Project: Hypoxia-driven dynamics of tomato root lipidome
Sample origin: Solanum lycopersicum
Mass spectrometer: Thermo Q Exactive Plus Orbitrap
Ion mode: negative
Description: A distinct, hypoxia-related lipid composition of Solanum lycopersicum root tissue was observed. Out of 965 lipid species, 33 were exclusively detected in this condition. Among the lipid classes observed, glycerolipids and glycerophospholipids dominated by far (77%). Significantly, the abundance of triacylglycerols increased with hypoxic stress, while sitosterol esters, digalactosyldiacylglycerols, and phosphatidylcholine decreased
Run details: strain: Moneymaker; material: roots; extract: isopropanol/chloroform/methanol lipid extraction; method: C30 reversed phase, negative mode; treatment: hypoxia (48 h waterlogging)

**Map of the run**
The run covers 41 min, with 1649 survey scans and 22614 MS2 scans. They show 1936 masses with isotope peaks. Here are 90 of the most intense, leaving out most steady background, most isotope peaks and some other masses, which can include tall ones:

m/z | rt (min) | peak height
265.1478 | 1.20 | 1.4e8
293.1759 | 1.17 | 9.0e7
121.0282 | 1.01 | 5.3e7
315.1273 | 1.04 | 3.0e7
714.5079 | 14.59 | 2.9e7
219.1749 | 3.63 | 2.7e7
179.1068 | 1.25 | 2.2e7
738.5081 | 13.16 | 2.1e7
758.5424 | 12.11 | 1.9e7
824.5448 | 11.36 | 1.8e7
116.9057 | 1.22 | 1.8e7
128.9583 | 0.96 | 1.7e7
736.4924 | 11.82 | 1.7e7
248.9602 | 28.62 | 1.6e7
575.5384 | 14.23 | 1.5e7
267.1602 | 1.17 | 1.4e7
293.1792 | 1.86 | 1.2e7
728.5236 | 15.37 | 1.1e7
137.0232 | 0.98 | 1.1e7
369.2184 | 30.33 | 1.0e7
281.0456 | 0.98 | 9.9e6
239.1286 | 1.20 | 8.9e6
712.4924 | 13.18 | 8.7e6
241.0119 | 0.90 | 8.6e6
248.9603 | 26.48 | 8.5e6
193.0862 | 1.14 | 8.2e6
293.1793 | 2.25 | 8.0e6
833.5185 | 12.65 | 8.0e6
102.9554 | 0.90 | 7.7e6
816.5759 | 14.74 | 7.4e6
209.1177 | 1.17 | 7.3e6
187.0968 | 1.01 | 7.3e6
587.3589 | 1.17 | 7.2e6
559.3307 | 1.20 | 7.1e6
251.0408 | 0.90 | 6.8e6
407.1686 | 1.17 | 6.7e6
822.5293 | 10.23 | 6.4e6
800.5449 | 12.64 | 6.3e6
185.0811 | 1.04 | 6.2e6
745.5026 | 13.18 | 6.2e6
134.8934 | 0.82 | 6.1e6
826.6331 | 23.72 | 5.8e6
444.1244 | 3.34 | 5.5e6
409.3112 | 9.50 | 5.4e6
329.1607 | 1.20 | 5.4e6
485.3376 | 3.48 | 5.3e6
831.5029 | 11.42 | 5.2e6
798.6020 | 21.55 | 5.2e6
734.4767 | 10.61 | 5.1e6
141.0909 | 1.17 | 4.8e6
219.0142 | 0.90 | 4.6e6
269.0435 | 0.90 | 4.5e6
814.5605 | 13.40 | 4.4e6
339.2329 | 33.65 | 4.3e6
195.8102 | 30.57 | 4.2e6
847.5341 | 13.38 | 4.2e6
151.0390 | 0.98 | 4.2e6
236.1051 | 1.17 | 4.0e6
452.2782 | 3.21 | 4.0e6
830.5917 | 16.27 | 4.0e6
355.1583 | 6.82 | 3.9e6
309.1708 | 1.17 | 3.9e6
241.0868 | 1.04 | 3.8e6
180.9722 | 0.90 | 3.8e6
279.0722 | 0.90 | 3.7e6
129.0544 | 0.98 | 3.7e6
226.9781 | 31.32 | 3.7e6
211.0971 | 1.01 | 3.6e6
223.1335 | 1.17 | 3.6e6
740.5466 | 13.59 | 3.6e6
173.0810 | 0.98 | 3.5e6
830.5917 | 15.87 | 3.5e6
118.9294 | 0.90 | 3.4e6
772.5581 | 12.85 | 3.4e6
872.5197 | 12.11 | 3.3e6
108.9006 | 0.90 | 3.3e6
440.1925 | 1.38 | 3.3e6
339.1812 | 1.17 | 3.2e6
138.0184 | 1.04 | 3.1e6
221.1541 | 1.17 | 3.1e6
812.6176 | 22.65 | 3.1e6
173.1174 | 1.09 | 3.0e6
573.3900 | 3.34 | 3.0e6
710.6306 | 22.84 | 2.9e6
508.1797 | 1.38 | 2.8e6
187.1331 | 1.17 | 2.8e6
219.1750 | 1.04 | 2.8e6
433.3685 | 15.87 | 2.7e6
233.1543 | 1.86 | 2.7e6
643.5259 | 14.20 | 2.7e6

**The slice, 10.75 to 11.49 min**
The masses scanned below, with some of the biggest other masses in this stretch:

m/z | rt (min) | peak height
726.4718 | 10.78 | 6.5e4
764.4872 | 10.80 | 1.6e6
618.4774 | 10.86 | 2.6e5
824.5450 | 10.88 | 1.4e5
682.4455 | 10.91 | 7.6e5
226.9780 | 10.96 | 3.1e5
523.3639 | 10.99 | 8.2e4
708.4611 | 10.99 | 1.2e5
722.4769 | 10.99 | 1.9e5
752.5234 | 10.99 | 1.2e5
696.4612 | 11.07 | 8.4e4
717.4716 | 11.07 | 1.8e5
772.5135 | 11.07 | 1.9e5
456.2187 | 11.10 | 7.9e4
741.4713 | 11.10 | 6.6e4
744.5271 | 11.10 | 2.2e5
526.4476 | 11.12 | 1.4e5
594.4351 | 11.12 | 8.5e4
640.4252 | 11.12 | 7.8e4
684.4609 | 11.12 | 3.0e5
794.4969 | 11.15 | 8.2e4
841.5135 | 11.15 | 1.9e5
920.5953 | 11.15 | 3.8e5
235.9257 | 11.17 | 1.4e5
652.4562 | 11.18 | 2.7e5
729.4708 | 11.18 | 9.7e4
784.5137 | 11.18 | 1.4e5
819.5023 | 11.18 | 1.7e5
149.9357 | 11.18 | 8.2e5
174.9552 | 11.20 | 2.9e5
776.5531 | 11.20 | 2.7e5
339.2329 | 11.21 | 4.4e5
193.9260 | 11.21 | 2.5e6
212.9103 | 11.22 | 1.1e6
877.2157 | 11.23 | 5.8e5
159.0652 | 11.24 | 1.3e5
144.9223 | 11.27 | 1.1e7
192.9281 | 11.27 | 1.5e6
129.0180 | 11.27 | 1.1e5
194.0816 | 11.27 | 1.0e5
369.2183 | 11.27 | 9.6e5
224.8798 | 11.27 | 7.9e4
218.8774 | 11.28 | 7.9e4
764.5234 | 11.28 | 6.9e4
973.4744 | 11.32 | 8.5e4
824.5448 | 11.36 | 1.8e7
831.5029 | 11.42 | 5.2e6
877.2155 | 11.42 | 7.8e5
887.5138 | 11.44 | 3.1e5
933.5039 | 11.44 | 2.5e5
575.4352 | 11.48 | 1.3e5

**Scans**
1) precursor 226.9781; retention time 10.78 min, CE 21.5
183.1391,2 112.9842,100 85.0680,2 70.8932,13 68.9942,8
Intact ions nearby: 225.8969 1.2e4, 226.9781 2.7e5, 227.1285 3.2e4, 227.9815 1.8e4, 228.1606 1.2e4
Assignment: Likely inorganic or metal-containing ion. A better scan would help confirm this.

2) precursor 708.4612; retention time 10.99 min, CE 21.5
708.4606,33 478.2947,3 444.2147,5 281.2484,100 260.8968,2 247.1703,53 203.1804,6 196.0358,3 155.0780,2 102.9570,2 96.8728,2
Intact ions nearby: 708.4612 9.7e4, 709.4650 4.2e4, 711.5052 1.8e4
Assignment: Lipid PE 34:5 (C39H68NO8P, [M-H]-); chains and positions are not fixed.
Annotated peaks: m/z 203.1804 C15H23- | m/z 247.1703 C16H23O2- | m/z 281.2484 C18H33O2- | m/z 444.2147 C21H35NO7P- | m/z 708.4606 precursor

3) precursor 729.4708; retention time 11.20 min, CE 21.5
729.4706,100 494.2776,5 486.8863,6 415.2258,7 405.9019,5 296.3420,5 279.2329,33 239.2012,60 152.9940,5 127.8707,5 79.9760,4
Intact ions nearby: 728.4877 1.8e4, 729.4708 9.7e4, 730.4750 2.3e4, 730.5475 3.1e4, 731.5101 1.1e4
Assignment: Likely formula C39H71O10P ([M-H]-, ion C39H70O10P-). Class: Glycerophospholipids.
Annotated peaks: m/z 239.2012 C15H27O2- | m/z 279.2329 C18H31O2- | m/z 415.2258 C21H36O6P- | m/z 729.4706 precursor

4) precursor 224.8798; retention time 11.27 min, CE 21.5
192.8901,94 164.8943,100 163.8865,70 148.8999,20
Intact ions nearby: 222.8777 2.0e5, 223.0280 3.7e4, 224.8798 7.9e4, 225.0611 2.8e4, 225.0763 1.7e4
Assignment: Likely inorganic or metal-containing ion.

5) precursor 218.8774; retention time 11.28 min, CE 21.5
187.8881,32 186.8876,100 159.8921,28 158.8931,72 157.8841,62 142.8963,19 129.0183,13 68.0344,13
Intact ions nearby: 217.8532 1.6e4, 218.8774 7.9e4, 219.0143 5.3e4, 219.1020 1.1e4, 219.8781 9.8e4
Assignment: Likely inorganic or metal-containing ion.

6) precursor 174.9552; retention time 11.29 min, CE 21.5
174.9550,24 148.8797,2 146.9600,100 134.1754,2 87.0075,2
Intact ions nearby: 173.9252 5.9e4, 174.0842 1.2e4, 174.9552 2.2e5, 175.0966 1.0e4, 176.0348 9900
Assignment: Likely inorganic or metal-containing ion.

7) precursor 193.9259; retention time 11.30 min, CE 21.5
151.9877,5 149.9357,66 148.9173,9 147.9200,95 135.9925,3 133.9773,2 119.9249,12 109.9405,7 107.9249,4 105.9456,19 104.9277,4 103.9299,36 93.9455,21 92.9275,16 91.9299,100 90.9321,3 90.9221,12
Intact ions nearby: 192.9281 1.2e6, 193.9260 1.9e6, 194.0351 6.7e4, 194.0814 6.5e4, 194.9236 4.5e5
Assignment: Likely inorganic or metal-containing ion.

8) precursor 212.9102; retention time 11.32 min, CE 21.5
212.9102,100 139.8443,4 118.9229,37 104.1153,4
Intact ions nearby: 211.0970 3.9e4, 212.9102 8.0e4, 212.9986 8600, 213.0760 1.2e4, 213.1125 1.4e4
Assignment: Likely inorganic or metal-containing ion. A better scan would help confirm this.

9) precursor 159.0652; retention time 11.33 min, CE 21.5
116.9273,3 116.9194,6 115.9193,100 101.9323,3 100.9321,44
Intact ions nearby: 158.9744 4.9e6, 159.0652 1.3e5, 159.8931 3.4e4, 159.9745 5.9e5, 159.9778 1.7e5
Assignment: Likely inorganic or metal-containing ion. The spectrum may be mixed.

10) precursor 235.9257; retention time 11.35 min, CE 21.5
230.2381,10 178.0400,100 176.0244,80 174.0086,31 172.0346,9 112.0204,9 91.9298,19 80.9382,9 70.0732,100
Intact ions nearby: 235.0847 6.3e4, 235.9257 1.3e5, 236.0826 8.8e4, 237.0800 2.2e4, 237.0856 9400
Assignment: Likely inorganic or metal-containing ion. A better scan would help confirm this.

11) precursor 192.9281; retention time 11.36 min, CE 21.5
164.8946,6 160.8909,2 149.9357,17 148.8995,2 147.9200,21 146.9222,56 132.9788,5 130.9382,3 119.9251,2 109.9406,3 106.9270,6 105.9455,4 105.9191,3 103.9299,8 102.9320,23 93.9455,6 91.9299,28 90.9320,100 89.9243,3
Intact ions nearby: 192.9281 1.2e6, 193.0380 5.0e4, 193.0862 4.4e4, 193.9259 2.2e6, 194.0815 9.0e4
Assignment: Likely inorganic or metal-containing ion.

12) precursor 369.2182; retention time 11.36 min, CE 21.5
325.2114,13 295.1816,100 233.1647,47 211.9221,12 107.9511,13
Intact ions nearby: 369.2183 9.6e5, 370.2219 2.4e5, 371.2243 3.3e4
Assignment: Ion formula probably C22H29N2O3-. A better scan would help confirm this.
Annotated peaks: m/z 295.1816 C19H23N2O- (loss of C3H6O2)

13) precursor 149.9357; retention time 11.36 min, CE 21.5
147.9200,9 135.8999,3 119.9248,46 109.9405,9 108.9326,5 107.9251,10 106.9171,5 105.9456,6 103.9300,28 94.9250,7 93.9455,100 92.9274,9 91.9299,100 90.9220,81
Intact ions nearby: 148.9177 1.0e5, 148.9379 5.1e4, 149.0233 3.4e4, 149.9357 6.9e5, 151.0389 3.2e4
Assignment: Likely inorganic or metal-containing ion.

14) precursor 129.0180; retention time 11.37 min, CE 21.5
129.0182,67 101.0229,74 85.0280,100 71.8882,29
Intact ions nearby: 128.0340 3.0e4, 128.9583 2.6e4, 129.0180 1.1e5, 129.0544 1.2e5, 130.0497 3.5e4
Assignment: Likely inorganic or metal-containing ion. A better scan would help confirm this. The spectrum may be mixed.

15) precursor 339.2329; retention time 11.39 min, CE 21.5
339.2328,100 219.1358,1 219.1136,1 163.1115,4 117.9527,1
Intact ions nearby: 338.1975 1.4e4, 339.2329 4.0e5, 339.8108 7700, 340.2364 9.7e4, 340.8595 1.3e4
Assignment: Ion formula probably C23H31O2-.

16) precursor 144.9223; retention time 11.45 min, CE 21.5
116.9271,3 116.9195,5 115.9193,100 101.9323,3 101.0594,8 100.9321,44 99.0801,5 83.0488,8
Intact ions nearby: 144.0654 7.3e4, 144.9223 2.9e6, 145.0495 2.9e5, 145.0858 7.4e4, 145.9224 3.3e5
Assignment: Likely inorganic or metal-containing ion.

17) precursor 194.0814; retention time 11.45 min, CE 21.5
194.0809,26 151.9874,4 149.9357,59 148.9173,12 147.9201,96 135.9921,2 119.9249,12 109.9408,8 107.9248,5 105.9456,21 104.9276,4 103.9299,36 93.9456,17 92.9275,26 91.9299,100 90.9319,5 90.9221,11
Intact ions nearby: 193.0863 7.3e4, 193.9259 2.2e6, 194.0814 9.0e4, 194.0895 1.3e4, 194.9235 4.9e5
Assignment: Likely inorganic or metal-containing ion. The spectrum may be mixed.

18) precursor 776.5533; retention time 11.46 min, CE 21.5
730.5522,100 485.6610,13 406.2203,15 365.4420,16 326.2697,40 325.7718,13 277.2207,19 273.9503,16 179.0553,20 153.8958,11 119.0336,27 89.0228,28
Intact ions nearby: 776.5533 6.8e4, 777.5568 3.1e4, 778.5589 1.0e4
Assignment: Composition C41H78NO12-; not identified further.

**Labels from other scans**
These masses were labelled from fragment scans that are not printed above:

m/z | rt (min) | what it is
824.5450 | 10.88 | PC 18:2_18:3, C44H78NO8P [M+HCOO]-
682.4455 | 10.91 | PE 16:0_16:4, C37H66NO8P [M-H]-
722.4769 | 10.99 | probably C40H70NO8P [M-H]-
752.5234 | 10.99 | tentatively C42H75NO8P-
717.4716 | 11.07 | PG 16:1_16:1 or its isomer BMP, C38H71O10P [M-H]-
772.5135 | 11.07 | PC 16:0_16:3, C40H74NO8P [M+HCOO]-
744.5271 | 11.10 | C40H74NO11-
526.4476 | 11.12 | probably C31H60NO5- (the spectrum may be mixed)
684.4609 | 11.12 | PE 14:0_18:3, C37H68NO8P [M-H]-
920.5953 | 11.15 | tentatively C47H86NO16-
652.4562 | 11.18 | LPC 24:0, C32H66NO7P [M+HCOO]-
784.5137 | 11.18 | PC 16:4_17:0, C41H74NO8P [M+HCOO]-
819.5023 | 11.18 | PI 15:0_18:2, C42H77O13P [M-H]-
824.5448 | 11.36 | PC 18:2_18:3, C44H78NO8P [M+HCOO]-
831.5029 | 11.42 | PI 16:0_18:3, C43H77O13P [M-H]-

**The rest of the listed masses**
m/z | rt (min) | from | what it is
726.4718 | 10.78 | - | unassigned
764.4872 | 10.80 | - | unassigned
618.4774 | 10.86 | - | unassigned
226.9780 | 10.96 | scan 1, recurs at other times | probably an inorganic or metal-containing ion (perhaps background, or a peak's tail)
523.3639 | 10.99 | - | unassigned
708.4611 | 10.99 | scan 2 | PE 34:5, C39H68NO8P [M-H]-
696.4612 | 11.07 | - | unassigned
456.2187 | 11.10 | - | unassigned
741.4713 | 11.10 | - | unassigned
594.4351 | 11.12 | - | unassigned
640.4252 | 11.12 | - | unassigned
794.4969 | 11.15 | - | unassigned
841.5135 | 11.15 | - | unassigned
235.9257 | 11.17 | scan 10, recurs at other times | probably an inorganic or metal-containing ion (perhaps background, or a peak's tail)
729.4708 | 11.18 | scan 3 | probably C39H71O10P [M-H]-
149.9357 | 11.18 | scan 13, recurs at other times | probably an inorganic or metal-containing ion (perhaps background, or a peak's tail)
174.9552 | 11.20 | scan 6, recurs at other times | probably an inorganic or metal-containing ion (perhaps background, or a peak's tail)
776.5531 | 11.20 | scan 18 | probably C41H78NO12-
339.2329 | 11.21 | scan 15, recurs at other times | tentatively C23H31O2- (perhaps background, or a peak's tail)
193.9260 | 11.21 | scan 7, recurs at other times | probably an inorganic or metal-containing ion (perhaps background, or a peak's tail)
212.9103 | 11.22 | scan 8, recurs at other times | probably an inorganic or metal-containing ion (perhaps background, or a peak's tail)
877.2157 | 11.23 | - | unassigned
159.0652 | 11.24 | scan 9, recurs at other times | probably an inorganic or metal-containing ion (perhaps background, or a peak's tail)
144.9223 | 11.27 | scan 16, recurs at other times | probably an inorganic or metal-containing ion (perhaps background, or a peak's tail)
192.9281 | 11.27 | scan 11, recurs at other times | probably an inorganic or metal-containing ion (perhaps background, or a peak's tail)
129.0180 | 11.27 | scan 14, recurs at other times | probably an inorganic or metal-containing ion (perhaps background, or a peak's tail)
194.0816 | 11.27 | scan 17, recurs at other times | probably an inorganic or metal-containing ion (perhaps background, or a peak's tail)
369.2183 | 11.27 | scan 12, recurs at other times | tentatively C22H29N2O3- (perhaps background, or a peak's tail)
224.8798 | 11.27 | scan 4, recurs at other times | probably an inorganic or metal-containing ion (perhaps background, or a peak's tail)
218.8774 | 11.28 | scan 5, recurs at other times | probably an inorganic or metal-containing ion (perhaps background, or a peak's tail)
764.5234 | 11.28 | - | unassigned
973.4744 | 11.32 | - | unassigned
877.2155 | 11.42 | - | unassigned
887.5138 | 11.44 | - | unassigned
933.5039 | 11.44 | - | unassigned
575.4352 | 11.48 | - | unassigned